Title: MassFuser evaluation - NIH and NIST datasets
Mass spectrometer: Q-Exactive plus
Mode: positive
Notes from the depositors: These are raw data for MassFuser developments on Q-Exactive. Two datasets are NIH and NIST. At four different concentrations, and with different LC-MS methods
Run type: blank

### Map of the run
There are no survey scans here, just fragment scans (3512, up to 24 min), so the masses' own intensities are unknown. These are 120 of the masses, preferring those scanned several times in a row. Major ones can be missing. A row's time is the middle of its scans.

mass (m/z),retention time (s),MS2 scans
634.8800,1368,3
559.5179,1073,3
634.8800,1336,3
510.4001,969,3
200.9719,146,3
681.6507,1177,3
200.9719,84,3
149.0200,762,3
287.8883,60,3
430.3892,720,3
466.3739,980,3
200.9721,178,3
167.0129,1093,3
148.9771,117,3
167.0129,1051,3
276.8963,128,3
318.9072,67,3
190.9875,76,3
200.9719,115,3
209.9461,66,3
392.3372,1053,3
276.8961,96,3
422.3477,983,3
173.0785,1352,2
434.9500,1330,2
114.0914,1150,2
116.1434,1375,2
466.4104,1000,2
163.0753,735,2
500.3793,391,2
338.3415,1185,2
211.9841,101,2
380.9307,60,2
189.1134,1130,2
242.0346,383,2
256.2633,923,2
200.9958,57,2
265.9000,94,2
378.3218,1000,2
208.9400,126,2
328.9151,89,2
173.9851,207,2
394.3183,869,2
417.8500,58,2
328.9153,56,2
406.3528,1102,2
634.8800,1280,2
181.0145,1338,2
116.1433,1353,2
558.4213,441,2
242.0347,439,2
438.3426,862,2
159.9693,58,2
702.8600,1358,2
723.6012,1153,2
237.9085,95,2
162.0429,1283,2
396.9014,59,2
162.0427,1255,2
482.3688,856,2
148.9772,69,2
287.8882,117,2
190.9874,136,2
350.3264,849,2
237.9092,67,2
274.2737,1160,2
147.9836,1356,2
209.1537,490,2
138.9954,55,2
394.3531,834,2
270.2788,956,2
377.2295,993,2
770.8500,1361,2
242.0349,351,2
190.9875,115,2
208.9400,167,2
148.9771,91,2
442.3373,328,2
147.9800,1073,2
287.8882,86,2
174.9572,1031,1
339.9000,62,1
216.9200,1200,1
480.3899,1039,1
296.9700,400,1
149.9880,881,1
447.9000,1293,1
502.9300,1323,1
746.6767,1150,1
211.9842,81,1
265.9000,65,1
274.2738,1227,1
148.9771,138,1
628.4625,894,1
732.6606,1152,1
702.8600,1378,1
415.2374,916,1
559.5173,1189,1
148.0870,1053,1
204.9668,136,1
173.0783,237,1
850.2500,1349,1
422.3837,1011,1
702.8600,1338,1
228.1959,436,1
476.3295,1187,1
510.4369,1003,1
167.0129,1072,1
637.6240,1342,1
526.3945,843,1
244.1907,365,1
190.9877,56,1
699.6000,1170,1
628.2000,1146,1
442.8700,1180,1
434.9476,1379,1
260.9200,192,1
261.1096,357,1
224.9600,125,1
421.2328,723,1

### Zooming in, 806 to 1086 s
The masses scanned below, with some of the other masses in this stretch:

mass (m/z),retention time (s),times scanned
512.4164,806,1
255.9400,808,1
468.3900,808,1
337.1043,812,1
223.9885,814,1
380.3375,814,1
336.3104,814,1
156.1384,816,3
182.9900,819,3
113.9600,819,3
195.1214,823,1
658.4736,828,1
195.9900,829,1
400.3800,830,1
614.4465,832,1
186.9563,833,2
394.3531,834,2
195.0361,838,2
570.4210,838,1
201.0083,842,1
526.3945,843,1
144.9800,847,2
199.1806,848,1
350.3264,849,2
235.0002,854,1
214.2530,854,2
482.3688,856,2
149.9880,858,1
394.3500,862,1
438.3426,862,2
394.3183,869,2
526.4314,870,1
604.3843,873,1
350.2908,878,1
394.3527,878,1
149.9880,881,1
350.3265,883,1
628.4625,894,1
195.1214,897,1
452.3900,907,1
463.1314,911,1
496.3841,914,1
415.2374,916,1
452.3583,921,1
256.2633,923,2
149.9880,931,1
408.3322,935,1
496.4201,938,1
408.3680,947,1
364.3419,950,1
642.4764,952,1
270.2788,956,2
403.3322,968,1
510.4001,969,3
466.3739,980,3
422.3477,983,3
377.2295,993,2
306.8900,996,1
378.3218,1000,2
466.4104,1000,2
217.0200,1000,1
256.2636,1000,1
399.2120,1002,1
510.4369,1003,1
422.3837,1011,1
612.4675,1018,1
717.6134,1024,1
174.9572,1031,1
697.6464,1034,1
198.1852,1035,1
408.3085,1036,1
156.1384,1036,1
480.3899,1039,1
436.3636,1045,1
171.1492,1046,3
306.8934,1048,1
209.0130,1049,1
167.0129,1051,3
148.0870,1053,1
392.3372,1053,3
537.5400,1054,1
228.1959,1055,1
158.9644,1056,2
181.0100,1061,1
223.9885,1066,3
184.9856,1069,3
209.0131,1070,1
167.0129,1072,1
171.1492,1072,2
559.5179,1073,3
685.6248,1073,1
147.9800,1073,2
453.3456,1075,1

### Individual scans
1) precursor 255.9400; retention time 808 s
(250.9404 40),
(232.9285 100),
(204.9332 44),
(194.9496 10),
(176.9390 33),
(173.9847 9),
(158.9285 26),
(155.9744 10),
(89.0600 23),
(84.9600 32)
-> Reads as inorganic or metal-containing ion. Confidence 0.80.

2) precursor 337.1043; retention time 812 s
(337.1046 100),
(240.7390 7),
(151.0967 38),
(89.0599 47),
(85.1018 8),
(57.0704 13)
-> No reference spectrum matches. Tentative formulas, best first: C15H17N2O7+, score 0.32.

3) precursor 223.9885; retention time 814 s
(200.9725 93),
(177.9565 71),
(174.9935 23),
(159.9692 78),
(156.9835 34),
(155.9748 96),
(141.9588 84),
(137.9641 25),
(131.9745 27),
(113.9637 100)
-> Reads as inorganic or metal-containing ion. Confidence 0.80.

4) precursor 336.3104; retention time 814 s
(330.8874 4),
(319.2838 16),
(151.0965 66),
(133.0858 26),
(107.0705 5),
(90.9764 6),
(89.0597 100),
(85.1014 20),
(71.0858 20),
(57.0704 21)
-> Likely Triethylene Glycol Monododecyl Ether, CCCCCCCCCCCCOCCOCCOCCO or a close isomer (C18H38O4, [M+NH4]+). Confidence 0.71.
Peak assignments: 57.0704 = C4H9+; 71.0858 = C5H11+; 85.1014 = C6H13+; 107.0705 = C4H11O3+; 151.0965 = C6H15O4+; 319.2838 = C18H39O4+ (loss of NH3)

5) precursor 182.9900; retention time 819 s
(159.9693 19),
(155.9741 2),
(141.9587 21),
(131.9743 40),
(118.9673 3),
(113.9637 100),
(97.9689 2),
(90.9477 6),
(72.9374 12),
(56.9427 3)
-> Reads as inorganic or metal-containing ion. Confidence 0.80.

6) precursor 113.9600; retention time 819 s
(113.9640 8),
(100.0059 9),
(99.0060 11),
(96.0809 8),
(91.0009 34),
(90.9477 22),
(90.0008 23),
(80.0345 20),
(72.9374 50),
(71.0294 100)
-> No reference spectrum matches. No confident formula.

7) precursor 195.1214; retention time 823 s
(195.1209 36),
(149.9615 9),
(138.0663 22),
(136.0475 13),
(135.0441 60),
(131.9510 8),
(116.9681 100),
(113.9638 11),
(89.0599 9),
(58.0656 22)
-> Ion formula probably C11H16NO2+. What was isolated is the M+1 isotope of that ion.

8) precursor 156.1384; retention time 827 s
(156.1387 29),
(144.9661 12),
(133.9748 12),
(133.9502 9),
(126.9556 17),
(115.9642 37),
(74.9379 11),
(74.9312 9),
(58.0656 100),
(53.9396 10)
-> Tentatively Triacetonamine, CC1(C)CC(=O)CC(C)(C)N1 or a related isomer (C9H17NO, [M+H]+). Confidence 0.66.
Ranked candidates for C9H17NO [M+H]+: Triacetonamine, CC1(C)CC(=O)CC(C)(C)N1, p=18%; not listed, p=82%
Peak assignments: 58.0656 = C3H8N+ (loss of C6H10O); 156.1387 = C9H18NO+ (precursor)

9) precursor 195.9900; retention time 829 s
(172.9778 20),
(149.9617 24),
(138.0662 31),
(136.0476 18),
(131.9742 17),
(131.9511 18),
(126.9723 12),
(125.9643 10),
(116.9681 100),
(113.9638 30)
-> Reads as inorganic or metal-containing ion. Confidence 0.80.

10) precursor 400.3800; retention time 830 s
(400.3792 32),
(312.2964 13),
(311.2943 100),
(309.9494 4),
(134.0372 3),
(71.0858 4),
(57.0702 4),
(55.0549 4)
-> Ion formula probably C24H50NO3+. Confidence 0.86.
Ranked candidates for C24H50NO3 [M]+: 2-hydroxyethyl-dimethyl-(2-octadecanoyloxyethyl)azanium, CCCCCCCCCCCCCCCCCC(=O)OCC[N+](C)(C)CCO, p=45%; not listed, p=55%
Peak assignments: 71.0858 = C5H11+; 311.2943 = C20H39O2+ (loss of C4H11NO); 400.3792 = C24H50NO3+ (precursor)

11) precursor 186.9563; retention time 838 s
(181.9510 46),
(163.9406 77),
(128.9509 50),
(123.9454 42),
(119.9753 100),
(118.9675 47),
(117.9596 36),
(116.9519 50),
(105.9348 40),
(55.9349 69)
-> Reads as inorganic or metal-containing ion. Confidence 0.80.

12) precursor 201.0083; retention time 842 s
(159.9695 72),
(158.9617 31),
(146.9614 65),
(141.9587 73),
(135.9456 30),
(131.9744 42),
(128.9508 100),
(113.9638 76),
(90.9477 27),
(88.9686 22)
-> Reads as inorganic or metal-containing ion. Confidence 0.80.

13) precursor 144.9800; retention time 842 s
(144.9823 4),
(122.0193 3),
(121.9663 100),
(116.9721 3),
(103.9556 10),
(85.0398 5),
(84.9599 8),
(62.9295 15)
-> Reads as inorganic or metal-containing ion. A better scan would help confirm this. Confidence 0.61.

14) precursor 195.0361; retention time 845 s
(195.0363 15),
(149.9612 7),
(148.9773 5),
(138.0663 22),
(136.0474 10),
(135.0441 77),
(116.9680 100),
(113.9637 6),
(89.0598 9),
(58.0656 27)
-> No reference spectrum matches. No confident formula.

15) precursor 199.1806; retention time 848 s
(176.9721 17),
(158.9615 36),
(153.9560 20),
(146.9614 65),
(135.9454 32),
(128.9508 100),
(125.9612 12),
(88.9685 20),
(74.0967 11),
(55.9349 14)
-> Reads as inorganic or metal-containing ion. Confidence 0.80.

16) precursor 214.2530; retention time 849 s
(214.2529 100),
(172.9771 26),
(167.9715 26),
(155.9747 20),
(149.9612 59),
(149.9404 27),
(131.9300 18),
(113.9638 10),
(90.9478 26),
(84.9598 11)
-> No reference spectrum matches. No confident formula.

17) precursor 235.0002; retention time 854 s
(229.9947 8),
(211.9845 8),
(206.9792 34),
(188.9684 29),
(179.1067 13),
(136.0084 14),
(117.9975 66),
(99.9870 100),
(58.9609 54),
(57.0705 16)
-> Reads as inorganic or metal-containing ion. Confidence 0.80.

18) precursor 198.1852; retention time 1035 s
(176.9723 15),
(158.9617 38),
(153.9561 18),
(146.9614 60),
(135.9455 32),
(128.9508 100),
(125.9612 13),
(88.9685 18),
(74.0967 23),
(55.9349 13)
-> Reads as inorganic or metal-containing ion. Confidence 0.80.

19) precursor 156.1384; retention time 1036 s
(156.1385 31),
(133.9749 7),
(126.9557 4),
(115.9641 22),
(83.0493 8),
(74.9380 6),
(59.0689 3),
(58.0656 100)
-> [M+H]+ of C9H17NO; best candidate, uncertain: Triacetonamine, CC1(C)CC(=O)CC(C)(C)N1. Confidence 0.55.
Ranked candidates for C9H17NO [M+H]+: Triacetonamine, CC1(C)CC(=O)CC(C)(C)N1, p=55%; 1-ethyl-2,2-dimethylpiperidin-4-one, CCN1CCC(=O)CC1(C)C, p=4%; not listed, p=41%
Peak assignments: 58.0656 = C3H8N+ (loss of C6H10O); 83.0493 = C5H7O+ (loss of C4H11N); 156.1385 = C9H18NO+ (precursor)

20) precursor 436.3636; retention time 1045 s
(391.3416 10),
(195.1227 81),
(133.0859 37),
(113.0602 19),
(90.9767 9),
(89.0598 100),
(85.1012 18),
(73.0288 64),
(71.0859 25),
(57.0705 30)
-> C23H50NO6+; most likely C23H46O6 as [M+NH4]+. No structure assigned. Confidence 0.89.
Ranked candidates for C23H46O6 [M+NH4]+: CCCCCCCCCCCCCCOCCOCCOCCOCCOC=O (in silico), p=21%; not listed, p=79%
Peak assignments: 57.0705 = C4H9+; 71.0859 = C5H11+; 73.0288 = C3H5O2+; 85.1012 = C6H13+; 113.0602 = C6H9O2+; 195.1227 = C8H19O5+; 391.3416 = C22H47O5+ (loss of CH3NO)

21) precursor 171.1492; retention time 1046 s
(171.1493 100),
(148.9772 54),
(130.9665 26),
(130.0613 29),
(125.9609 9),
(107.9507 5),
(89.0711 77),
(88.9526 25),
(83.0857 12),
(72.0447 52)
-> [M+H]+ of C9H18N2O, probably 3-Cyclohexyl-1,1-dimethylurea, CN(C)C(=O)NC1CCCCC1.

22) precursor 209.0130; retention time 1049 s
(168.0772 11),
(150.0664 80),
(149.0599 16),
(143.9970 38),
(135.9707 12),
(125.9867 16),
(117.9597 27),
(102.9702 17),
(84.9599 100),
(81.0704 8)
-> Reads as inorganic or metal-containing ion. Confidence 0.80.

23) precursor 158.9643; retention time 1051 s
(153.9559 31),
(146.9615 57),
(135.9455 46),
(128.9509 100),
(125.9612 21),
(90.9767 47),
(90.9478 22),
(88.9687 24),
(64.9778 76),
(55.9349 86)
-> Reads as salt cluster ion. Confidence 0.80.

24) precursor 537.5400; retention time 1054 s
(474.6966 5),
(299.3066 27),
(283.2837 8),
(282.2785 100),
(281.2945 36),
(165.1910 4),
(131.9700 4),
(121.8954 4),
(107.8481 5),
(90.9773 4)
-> Tentatively N-[2-(hexadecanoylamino)ethyl]hexadecanamide, CCCCCCCCCCCCCCCC(=O)NCCNC(=O)CCCCCCCCCCCCCCC or a related isomer (C34H68N2O2, [M+H]+). Confidence 0.67.
Peak assignments: 281.2945 = C18H37N2+; 282.2785 = C18H36NO+; 299.3066 = C18H39N2O+

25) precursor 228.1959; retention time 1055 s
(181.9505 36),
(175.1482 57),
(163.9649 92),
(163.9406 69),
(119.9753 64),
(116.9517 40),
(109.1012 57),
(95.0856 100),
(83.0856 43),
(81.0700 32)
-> Ion formula C13H26NO2+; adduct and structure open. A better scan would help confirm this.

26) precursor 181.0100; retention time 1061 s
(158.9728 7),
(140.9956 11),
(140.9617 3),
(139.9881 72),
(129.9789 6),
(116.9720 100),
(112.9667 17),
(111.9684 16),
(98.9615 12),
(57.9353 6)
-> Reads as inorganic or metal-containing ion. Confidence 0.80.

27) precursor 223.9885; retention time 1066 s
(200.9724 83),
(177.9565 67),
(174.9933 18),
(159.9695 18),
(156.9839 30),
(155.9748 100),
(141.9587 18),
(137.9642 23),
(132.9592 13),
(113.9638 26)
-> Reads as inorganic or metal-containing ion. Confidence 0.80.

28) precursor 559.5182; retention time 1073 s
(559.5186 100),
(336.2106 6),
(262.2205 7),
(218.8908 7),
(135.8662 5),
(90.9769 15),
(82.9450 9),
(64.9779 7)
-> Ion formula C34H68N2NaO2+; adduct and structure open. Another ion of the same compound would help confirm this.

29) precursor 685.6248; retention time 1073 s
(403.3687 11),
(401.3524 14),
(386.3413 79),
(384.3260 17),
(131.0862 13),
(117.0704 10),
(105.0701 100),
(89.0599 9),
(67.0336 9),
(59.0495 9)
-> C44H81N2O3+; most likely C44H80N2O3 as [M+H]+. No structure assigned. Confidence 0.81. Likely class: Fatty Acyls.
Peak assignments: 59.0495 = C3H7O+; 105.0701 = C8H9+; 117.0704 = C9H9+; 131.0862 = C10H11+; 384.3260 = C26H42NO+; 386.3413 = C26H44NO+; 401.3524 = C26H45N2O+; 403.3687 = C26H47N2O+

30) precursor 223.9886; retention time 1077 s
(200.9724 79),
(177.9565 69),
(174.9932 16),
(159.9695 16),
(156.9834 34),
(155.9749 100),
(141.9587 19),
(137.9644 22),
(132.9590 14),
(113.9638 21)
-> Reads as inorganic or metal-containing ion. Confidence 0.80.

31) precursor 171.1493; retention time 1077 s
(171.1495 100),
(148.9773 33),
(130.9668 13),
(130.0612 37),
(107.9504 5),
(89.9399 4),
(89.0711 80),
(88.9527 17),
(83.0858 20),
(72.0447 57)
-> [M+H]+ of C9H18N2O, probably 3-Cyclohexyl-1,1-dimethylurea, CN(C)C(=O)NC1CCCCC1. Confidence 0.75.
Ranked candidates for C9H18N2O [M+H]+: 3-Cyclohexyl-1,1-dimethylurea, CN(C)C(=O)NC1CCCCC1, p=75%; not listed, p=25%
Peak assignments: 72.0447 = C3H6NO+ (loss of C6H13N); 83.0858 = C6H11+ (*C1CCCCC1); 89.0711 = C3H9N2O+ (loss of C6H10); 171.1495 = C9H19N2O+ (precursor)

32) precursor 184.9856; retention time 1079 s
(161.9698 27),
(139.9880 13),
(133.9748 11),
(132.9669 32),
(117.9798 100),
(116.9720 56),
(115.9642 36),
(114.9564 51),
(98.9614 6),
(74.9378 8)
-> Reads as inorganic or metal-containing ion. Confidence 0.80.

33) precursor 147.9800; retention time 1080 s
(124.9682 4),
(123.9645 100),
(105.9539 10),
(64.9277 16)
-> Reads as inorganic or metal-containing ion. Confidence 0.80.

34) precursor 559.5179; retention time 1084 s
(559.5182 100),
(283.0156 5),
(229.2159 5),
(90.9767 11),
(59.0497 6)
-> Ion formula probably C34H68N2NaO2+. Another ion of the same compound would help confirm this.

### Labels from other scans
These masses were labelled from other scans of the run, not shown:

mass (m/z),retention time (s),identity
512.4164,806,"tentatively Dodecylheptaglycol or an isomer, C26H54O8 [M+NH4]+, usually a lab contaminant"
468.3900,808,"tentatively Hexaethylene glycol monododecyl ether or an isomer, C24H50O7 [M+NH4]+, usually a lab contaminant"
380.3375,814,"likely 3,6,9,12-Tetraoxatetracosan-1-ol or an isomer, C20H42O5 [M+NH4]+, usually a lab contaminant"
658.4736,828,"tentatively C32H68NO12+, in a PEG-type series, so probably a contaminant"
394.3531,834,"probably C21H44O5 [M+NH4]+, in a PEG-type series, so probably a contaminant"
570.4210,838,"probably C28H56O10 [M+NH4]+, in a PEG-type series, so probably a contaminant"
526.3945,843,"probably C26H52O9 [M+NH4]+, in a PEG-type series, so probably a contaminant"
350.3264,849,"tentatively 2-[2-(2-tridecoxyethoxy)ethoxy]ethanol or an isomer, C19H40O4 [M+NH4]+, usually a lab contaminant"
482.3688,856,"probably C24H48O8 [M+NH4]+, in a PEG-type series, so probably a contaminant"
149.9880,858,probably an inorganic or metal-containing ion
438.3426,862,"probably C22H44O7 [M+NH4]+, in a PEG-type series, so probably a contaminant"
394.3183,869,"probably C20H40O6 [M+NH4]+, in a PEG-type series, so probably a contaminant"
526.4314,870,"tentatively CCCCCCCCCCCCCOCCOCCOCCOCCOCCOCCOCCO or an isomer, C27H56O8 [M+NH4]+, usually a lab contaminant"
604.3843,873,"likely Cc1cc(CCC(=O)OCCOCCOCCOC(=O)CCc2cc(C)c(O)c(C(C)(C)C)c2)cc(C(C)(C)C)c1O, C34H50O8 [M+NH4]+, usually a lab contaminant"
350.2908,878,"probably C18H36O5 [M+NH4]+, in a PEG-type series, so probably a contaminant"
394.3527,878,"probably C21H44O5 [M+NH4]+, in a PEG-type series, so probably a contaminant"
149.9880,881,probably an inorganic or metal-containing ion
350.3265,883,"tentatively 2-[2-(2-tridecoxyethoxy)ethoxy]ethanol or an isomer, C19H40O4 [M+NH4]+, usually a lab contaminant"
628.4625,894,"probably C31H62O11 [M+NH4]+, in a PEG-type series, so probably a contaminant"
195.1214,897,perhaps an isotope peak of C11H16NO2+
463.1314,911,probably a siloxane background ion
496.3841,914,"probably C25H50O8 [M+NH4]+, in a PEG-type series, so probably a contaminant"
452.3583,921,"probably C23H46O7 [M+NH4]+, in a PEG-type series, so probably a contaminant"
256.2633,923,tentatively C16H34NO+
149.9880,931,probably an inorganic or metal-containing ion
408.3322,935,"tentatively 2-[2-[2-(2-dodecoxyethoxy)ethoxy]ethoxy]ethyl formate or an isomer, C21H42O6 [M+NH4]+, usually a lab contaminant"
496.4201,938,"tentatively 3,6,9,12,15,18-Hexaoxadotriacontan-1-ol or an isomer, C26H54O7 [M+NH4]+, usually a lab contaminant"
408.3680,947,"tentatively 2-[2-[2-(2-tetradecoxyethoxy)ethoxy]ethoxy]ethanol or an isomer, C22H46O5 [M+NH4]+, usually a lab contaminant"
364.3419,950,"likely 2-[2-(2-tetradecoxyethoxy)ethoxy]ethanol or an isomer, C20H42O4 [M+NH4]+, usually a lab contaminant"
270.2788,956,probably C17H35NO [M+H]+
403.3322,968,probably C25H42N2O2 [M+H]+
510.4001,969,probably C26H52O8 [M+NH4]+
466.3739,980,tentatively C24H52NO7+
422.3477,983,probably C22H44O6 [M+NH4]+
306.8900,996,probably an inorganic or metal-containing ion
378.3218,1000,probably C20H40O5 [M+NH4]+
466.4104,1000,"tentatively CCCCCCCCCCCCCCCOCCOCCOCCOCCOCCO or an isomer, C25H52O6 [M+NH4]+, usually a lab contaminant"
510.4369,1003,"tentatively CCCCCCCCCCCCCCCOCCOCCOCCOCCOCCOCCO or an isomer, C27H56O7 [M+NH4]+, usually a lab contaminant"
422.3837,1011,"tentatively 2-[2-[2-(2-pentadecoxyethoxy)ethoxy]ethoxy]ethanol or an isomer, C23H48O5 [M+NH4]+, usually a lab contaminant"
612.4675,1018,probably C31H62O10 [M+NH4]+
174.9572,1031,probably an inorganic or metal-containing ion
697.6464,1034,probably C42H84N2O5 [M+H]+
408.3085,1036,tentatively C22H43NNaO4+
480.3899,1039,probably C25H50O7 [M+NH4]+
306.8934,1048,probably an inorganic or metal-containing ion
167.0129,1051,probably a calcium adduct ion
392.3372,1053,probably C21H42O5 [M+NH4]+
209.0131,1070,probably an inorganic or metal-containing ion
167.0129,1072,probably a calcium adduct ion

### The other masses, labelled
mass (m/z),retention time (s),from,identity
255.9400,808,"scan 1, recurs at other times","probably an inorganic or metal-containing ion (perhaps background, or a peak's tail)"
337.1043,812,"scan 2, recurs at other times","unknown (perhaps background, or a peak's tail)"
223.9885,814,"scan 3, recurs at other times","probably an inorganic or metal-containing ion (perhaps background, or a peak's tail)"
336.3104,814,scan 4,"likely Triethylene Glycol Monododecyl Ether or an isomer, C18H38O4 [M+NH4]+, usually a lab contaminant"
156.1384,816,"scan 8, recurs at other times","tentatively Triacetonamine or an isomer, C9H17NO [M+H]+, usually a lab contaminant (perhaps background, or a peak's tail)"
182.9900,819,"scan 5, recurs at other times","probably an inorganic or metal-containing ion (perhaps background, or a peak's tail)"
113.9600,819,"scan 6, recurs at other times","unknown (perhaps background, or a peak's tail)"
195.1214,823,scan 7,perhaps an isotope peak of C11H16NO2+
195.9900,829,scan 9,probably an inorganic or metal-containing ion
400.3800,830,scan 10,tentatively C24H50NO3+
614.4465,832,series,"likely an ethoxylated polymer, in a series with steps of C2H4O"
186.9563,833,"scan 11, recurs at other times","probably an inorganic or metal-containing ion (perhaps background, or a peak's tail)"
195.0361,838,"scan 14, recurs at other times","unknown (perhaps background, or a peak's tail)"
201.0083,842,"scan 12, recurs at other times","probably an inorganic or metal-containing ion (perhaps background, or a peak's tail)"
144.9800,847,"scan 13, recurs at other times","probably an inorganic or metal-containing ion (perhaps background, or a peak's tail)"
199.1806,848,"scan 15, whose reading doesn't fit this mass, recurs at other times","unknown (perhaps background, or a peak's tail)"
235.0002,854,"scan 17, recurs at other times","probably an inorganic or metal-containing ion (perhaps background, or a peak's tail)"
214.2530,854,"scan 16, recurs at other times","unknown (perhaps background, or a peak's tail)"
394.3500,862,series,"likely an ethoxylated polymer, in a series with steps of C2H4O"
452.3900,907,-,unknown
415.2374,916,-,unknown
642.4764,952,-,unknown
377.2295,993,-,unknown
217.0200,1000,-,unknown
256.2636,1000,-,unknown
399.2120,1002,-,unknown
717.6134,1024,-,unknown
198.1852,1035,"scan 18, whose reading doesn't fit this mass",unknown
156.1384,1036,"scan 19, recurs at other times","tentatively Triacetonamine, C9H17NO [M+H]+, usually a lab contaminant (perhaps background, or a peak's tail)"
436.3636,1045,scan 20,probably C23H46O6 [M+NH4]+
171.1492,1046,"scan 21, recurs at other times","likely 3-Cyclohexyl-1,1-dimethylurea, C9H18N2O [M+H]+ (perhaps background, or a peak's tail)"
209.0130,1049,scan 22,probably an inorganic or metal-containing ion
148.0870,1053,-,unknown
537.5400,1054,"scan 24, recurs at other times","tentatively N-[2-(hexadecanoylamino)ethyl]hexadecanamide or an isomer, C34H68N2O2 [M+H]+, usually a lab contaminant (perhaps background, or a peak's tail)"
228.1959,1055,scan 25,probably C13H26NO2+
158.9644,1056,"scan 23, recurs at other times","probably a salt cluster ion (perhaps background, or a peak's tail)"
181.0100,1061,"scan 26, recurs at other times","probably an inorganic or metal-containing ion (perhaps background, or a peak's tail)"
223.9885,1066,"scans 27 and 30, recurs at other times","probably an inorganic or metal-containing ion (perhaps background, or a peak's tail)"
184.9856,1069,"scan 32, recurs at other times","probably an inorganic or metal-containing ion (perhaps background, or a peak's tail)"
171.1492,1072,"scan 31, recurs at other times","likely 3-Cyclohexyl-1,1-dimethylurea, C9H18N2O [M+H]+ (perhaps background, or a peak's tail)"
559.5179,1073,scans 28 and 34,probably C34H68N2NaO2+
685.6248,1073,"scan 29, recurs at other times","probably C44H80N2O3 [M+H]+ (perhaps background, or a peak's tail)"
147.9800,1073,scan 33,probably an inorganic or metal-containing ion
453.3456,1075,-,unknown